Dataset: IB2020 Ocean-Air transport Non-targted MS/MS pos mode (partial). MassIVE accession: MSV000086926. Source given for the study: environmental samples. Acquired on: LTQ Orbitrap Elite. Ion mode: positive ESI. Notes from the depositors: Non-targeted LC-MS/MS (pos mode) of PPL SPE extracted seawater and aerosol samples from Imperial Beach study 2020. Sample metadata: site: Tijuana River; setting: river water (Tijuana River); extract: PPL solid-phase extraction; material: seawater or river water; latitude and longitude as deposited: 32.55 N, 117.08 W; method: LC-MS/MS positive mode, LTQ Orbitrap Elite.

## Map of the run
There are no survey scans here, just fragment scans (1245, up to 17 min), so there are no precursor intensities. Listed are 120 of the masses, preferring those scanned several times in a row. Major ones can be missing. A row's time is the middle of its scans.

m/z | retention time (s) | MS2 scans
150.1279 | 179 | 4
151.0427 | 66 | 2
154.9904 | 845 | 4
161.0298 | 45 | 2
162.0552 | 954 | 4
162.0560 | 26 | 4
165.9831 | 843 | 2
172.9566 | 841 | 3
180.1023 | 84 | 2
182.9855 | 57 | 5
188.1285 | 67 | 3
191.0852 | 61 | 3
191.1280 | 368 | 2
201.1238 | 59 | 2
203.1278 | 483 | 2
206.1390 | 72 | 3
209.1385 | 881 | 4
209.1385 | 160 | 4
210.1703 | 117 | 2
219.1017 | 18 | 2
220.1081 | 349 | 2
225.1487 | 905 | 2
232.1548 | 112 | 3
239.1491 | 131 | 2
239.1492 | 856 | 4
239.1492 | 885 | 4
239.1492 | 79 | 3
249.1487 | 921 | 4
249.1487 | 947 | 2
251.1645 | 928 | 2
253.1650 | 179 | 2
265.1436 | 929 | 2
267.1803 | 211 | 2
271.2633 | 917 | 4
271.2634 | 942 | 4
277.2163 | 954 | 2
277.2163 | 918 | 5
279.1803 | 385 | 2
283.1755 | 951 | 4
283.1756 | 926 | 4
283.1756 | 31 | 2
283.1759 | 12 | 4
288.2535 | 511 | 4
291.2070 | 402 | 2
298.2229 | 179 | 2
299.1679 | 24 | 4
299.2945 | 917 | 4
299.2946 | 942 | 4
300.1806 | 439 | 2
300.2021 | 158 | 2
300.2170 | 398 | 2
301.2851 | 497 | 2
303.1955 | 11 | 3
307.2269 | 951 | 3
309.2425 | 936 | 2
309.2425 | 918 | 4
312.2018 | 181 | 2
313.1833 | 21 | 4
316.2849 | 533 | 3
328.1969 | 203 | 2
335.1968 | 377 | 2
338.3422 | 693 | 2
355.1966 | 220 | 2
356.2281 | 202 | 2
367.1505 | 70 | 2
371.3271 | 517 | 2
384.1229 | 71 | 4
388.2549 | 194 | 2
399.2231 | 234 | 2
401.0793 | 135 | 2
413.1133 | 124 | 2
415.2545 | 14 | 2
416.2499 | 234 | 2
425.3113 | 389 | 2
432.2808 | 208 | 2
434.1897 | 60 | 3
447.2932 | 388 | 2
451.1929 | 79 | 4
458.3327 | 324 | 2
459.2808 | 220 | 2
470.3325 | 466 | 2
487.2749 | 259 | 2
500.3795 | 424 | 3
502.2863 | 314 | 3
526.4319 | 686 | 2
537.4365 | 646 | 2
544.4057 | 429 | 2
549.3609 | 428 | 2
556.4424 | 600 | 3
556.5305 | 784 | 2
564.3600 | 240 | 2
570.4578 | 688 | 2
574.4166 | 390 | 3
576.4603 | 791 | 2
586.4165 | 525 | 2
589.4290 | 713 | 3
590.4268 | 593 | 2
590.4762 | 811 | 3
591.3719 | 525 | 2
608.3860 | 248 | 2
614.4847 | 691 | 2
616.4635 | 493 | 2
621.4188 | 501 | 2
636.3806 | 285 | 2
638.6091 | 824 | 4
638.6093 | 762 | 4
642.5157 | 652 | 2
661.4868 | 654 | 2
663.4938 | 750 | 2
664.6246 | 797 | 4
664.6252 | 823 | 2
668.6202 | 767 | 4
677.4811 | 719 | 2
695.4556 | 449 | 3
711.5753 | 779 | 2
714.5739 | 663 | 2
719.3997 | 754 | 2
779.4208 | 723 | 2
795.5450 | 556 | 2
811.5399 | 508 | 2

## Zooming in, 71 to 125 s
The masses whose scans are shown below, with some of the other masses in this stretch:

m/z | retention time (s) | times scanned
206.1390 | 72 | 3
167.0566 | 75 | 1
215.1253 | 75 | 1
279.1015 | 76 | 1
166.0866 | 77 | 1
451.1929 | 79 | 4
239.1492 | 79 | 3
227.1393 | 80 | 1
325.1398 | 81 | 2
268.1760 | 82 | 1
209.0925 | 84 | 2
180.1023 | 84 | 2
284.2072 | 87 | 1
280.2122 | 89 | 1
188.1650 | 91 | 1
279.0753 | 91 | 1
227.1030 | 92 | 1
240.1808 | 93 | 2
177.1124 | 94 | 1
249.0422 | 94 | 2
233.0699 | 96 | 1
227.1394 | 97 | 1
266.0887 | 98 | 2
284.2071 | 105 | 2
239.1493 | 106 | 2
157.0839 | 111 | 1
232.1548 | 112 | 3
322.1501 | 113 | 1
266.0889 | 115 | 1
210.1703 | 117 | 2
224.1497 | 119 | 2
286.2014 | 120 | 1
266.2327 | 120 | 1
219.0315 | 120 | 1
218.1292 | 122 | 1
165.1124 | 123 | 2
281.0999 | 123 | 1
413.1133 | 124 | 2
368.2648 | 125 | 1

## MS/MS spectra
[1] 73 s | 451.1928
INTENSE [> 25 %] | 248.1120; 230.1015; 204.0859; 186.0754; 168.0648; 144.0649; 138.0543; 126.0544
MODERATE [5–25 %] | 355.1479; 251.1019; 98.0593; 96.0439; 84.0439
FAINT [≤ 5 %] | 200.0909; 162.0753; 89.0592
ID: Best ion formula, uncertain: C18H31N2O11+. Estimated probability 0.69.
Assigned peaks: m/z 355.1479 C16H23N2O7+; m/z 248.1120 C10H18NO6+; m/z 230.1015 C10H16NO5+; m/z 204.0859 C8H14NO5+; m/z 186.0754 C8H12NO4+; m/z 168.0648 C8H10NO3+; m/z 144.0649 C6H10NO3+; m/z 138.0543 C7H8NO2+; m/z 126.0544 C6H8NO2+; m/z 98.0593 C5H8NO+; m/z 96.0439 C5H6NO+; m/z 84.0439 C4H6NO+

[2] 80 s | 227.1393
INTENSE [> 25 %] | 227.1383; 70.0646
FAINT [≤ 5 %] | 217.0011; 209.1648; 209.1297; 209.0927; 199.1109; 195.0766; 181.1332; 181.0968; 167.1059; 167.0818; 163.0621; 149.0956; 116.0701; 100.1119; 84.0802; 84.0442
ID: Best ion formula, uncertain: C11H19N2O3+. This spectrum alone may not be enough to confirm it. Estimated probability 0.84.
Assigned peaks: m/z 227.1383 C11H19N2O3+ (precursor); m/z 181.1332 C10H17N2O+ loss of CH2O2; m/z 181.0968 C9H13N2O2+ loss of C2H6O; m/z 167.0818 C8H11N2O2+ loss of C3H8O; m/z 116.0701 C5H10NO2+; m/z 84.0802 C5H10N+; m/z 70.0646 C4H8N+

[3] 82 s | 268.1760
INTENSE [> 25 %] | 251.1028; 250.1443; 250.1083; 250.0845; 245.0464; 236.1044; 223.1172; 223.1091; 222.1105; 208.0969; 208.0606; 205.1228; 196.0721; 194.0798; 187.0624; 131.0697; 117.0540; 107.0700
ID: Best ion formula, uncertain: C11H26NO6+. This spectrum alone may not be enough to confirm it.

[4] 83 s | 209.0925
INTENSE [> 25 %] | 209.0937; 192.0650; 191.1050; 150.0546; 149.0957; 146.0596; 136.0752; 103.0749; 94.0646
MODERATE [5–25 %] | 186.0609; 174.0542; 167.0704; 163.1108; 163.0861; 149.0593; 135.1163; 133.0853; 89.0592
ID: Tentatively Kynurenine, Nc1ccccc1C(=O)CC(N)C(=O)O (C10H12N2O3, [M+H]+). Estimated probability 0.59.
Ranked candidates for C10H12N2O3 [M+H]+: 0.59 Kynurenine, Nc1ccccc1C(=O)CC(N)C(=O)O; 0.41 other
Assigned peaks: m/z 209.0937 C10H13N2O3+ (precursor); m/z 192.0650 C10H10NO3+ loss of NH3; m/z 174.0542 C10H8NO2+ loss of H2O + NH3; m/z 167.0704 C9H11O3+ loss of CH2N2; m/z 163.0861 C9H11N2O+ loss of CH2O2; m/z 150.0546 C8H8NO2+ loss of C2H5NO; m/z 149.0593 C9H9O2+ loss of CH4N2O; m/z 146.0596 C9H8NO+ loss of CH5NO2; m/z 136.0752 C8H10NO+ loss of C2H3NO2; m/z 94.0646 C6H8N+; m/z 89.0592 C4H9O2+

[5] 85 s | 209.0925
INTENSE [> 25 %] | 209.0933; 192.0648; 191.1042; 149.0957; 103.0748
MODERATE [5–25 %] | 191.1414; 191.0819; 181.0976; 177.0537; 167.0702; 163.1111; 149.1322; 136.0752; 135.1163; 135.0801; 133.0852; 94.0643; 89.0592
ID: Ion C10H13N2O3+, likely [M+H]+ of C10H12N2O3; structure open.

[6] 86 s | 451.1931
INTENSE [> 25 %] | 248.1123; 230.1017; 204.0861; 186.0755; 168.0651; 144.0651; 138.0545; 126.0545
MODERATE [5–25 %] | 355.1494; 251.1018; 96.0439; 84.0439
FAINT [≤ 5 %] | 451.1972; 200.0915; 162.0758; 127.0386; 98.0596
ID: Best ion formula, uncertain: C18H31N2O11+. Estimated probability 0.69.
Assigned peaks: m/z 355.1494 C16H23N2O7+; m/z 248.1123 C10H18NO6+; m/z 230.1017 C10H16NO5+; m/z 204.0861 C8H14NO5+; m/z 186.0755 C8H12NO4+; m/z 168.0651 C8H10NO3+; m/z 144.0651 C6H10NO3+; m/z 138.0545 C7H8NO2+; m/z 126.0545 C6H8NO2+; m/z 98.0596 C5H8NO+; m/z 96.0439 C5H6NO+; m/z 84.0439 C4H6NO+

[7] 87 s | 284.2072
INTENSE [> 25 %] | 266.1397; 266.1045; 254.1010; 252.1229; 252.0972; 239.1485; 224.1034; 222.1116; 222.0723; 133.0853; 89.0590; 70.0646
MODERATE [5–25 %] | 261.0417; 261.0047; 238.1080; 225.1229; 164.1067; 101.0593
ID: Composition C12H30NO6+; not identified further. This scan alone may not settle the call.

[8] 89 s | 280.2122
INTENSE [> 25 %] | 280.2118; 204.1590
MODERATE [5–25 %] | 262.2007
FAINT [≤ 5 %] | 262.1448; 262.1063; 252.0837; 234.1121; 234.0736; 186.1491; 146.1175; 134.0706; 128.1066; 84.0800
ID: Ion C13H30NO5+, likely [M+H]+ of C13H29NO5; structure open. Estimated probability 0.81.
Assigned peaks: m/z 280.2118 C13H30NO5+ (precursor); m/z 262.2007 C13H28NO4+ loss of H2O; m/z 204.1590 C10H22NO3+ loss of C3H8O2; m/z 186.1491 C10H20NO2+; m/z 146.1175 C7H16NO2+; m/z 128.1066 C7H14NO+

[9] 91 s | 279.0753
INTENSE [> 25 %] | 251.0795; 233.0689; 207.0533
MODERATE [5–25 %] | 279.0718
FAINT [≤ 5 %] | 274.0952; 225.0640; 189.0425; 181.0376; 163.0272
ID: Mass differences fit CO to 251.0795, CH2O2 to 233.0689. No confident formula. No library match.

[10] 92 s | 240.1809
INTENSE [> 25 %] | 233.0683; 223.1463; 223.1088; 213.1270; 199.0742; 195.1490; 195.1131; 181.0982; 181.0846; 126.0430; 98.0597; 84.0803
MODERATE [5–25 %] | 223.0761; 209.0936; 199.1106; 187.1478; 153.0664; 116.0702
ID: Composition C10H26NO5+; not identified further. This scan alone may not settle the call. Some main peaks are unassigned, so the spectrum may be mixed.

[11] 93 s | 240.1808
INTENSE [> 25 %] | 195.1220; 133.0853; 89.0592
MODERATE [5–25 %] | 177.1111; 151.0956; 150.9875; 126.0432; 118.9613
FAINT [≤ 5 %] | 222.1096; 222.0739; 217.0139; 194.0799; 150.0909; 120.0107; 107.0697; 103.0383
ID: Ion C10H26NO5+, likely [M+NH4]+ of C10H22O5; structure open. Estimated probability 0.78. Likely class: Organooxygen compounds. This scan alone may not settle the call.
Ranked candidates for C10H22O5 [M+NH4]+: 0.35 3,6,9,12-Tetraoxatetradecan-1-ol, CCOCCOCCOCCOCCO; 0.65 other
Assigned peaks: m/z 195.1220 C8H19O5+ loss of C2H7N; m/z 177.1111 C8H17O4+; m/z 151.0956 C6H15O4+ loss of C4H11NO; m/z 107.0697 C4H11O3+; m/z 103.0383 C4H7O3+; m/z 89.0592 C4H9O2+

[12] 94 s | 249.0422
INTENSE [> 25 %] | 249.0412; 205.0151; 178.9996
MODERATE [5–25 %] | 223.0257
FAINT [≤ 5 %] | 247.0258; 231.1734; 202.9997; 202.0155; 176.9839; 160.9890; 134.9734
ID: Reads as iron adduct ion (FeC8H17O5+). Estimated probability 0.78.

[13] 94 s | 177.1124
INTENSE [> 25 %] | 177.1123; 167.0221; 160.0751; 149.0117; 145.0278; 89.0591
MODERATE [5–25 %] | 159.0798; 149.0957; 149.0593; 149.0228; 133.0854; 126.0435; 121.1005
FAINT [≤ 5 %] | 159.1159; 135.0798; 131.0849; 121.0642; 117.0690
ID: Best ion formula, uncertain: C8H17O4+.

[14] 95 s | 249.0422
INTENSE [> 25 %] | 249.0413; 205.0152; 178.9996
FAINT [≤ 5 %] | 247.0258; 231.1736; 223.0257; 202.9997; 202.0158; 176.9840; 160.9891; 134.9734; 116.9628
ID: Reads as iron adduct ion (FeC8H17O5+). Estimated probability 0.78.

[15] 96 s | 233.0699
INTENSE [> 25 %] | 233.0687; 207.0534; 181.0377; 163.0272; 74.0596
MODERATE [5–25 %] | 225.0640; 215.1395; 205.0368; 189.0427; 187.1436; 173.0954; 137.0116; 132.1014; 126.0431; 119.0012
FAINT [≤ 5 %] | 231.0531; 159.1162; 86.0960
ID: Reads as calcium adduct ion (CaC8H17O5+). Estimated probability 0.67.

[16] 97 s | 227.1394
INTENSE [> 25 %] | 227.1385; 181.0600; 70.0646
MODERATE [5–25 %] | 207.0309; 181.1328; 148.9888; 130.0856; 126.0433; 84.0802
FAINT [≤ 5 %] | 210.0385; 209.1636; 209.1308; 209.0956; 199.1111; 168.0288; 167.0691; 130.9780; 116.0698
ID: Ion C11H19N2O3+, likely [M+H]+ of C11H18N2O3; structure open. Estimated probability 0.80. Likely class: Carboxylic acids and derivatives.
Assigned peaks: m/z 227.1385 C11H19N2O3+ (precursor); m/z 181.1328 C10H17N2O+ loss of CH2O2; m/z 167.0691 C9H11O3+ loss of C2H8N2; m/z 130.0856 C6H12NO2+ loss of C5H7NO; m/z 116.0698 C5H10NO2+; m/z 84.0802 C5H10N+; m/z 70.0646 C4H8N+

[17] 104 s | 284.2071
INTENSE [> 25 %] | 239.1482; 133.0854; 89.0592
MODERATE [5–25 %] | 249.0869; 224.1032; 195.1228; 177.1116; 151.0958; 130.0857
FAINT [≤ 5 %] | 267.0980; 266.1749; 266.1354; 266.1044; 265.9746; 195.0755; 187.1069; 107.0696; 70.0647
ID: Tentatively 3,6,9,12,15-Pentaoxaheptadecan-1-ol, CCOCCOCCOCCOCCOCCO (C12H26O6, [M+NH4]+). Estimated probability 0.53. Likely class: Organooxygen compounds.
Ranked candidates for C12H26O6 [M+NH4]+: 0.53 3,6,9,12,15-Pentaoxaheptadecan-1-ol, CCOCCOCCOCCOCCOCCO; 0.47 other
Assigned peaks: m/z 239.1482 C10H23O6+ loss of C2H7N; m/z 195.1228 C8H19O5+ loss of C4H11NO; m/z 151.0958 C6H15O4+; m/z 133.0854 C6H13O3+; m/z 89.0592 C4H9O2+

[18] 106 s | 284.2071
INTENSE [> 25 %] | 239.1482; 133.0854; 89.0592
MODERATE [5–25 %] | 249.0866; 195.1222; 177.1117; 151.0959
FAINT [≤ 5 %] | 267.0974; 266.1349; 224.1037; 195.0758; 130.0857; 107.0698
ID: Tentatively 3,6,9,12,15-Pentaoxaheptadecan-1-ol, CCOCCOCCOCCOCCOCCO (C12H26O6, [M+NH4]+). Estimated probability 0.54. Likely class: Organooxygen compounds.
Ranked candidates for C12H26O6 [M+NH4]+: 0.54 3,6,9,12,15-Pentaoxaheptadecan-1-ol, CCOCCOCCOCCOCCOCCO; 0.46 other
Assigned peaks: m/z 239.1482 C10H23O6+ loss of C2H7N; m/z 195.1222 C8H19O5+ loss of C4H11NO; m/z 151.0959 C6H15O4+; m/z 133.0854 C6H13O3+; m/z 89.0592 C4H9O2+

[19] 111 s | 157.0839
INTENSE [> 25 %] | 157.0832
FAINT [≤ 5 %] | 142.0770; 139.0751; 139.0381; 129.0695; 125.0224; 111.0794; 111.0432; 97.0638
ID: Low-mass fragments fit 139.0751 C8H11O2+, 111.0432 C6H7O2+. No confident formula. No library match.

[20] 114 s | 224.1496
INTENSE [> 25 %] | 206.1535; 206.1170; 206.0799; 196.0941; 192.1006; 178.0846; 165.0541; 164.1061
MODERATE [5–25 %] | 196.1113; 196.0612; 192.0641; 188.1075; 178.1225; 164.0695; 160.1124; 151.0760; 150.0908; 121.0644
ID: Low-mass fragments fit 164.1061 C10H14NO+, 150.0908 C9H12NO+. No confident formula. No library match.

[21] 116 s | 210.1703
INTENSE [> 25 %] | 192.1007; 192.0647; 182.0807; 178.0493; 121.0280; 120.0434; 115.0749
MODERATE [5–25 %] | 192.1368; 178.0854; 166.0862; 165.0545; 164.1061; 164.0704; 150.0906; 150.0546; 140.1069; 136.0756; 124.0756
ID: Best ion formula, uncertain: C9H24NO4+. Another ion of the same compound would help confirm this.

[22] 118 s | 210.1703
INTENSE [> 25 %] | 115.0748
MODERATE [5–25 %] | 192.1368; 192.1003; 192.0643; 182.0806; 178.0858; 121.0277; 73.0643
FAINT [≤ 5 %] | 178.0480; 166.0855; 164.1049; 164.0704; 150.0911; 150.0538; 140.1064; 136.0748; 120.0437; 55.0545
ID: No confident formula. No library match.

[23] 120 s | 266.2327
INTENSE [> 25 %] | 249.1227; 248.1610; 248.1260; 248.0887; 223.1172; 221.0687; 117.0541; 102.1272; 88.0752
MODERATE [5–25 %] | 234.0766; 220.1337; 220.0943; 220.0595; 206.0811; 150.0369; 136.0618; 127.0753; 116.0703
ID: Best ion formula, uncertain: C13H32NO4+. This spectrum alone may not be enough to confirm it.

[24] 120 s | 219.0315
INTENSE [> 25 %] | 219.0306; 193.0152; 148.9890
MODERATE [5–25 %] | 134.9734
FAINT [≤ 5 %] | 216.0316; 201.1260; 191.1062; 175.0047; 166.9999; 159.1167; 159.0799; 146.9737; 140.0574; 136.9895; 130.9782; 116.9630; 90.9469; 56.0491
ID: Formula candidates: C11H8ClN2O+, score 0.18. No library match.

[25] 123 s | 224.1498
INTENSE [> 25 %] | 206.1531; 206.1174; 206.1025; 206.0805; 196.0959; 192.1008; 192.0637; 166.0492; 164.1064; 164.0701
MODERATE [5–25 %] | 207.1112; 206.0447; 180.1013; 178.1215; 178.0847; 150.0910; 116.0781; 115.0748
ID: Low-mass fragments fit 164.1064 C10H14NO+, 150.0910 C9H12NO+. No confident formula. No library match.

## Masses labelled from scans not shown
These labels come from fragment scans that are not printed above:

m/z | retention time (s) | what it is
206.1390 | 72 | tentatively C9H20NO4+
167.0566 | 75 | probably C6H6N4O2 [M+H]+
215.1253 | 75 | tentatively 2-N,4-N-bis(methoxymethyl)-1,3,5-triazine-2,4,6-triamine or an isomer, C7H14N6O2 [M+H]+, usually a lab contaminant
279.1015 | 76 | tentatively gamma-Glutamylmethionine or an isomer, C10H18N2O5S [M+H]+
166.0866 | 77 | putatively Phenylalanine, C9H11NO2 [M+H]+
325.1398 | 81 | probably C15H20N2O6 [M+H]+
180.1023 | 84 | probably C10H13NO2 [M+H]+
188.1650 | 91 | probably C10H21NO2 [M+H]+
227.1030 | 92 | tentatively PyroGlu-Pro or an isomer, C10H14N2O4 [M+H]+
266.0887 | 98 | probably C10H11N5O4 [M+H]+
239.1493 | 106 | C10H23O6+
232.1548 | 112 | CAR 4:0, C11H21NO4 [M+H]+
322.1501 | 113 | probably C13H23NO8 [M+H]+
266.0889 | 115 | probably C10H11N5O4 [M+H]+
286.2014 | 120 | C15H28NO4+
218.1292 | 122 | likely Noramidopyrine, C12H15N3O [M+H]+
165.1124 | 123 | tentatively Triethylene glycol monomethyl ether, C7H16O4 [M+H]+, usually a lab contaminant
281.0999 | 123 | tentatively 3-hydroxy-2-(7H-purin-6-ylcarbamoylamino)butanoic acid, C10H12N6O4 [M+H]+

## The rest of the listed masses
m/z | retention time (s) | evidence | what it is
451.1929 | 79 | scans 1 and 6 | tentatively C18H31N2O11+
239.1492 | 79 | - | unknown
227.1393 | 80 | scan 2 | tentatively C11H19N2O3+
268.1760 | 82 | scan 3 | tentatively C11H26NO6+
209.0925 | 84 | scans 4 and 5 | tentatively Kynurenine, C10H12N2O3 [M+H]+
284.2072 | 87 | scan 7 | probably C12H30NO6+
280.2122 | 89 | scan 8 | probably C13H29NO5 [M+H]+
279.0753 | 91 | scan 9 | unknown
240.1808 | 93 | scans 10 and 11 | probably C10H22O5 [M+NH4]+
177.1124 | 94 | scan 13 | tentatively C8H17O4+
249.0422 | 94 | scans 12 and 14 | probably an iron adduct ion
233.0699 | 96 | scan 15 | probably a calcium adduct ion
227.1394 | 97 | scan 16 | probably C11H18N2O3 [M+H]+
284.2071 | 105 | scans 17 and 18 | tentatively 3,6,9,12,15-Pentaoxaheptadecan-1-ol, C12H26O6 [M+NH4]+, usually a lab contaminant
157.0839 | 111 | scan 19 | unknown
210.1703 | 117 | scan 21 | tentatively C9H24NO4+
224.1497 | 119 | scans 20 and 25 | unknown
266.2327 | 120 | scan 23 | tentatively C13H32NO4+
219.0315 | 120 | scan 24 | unknown
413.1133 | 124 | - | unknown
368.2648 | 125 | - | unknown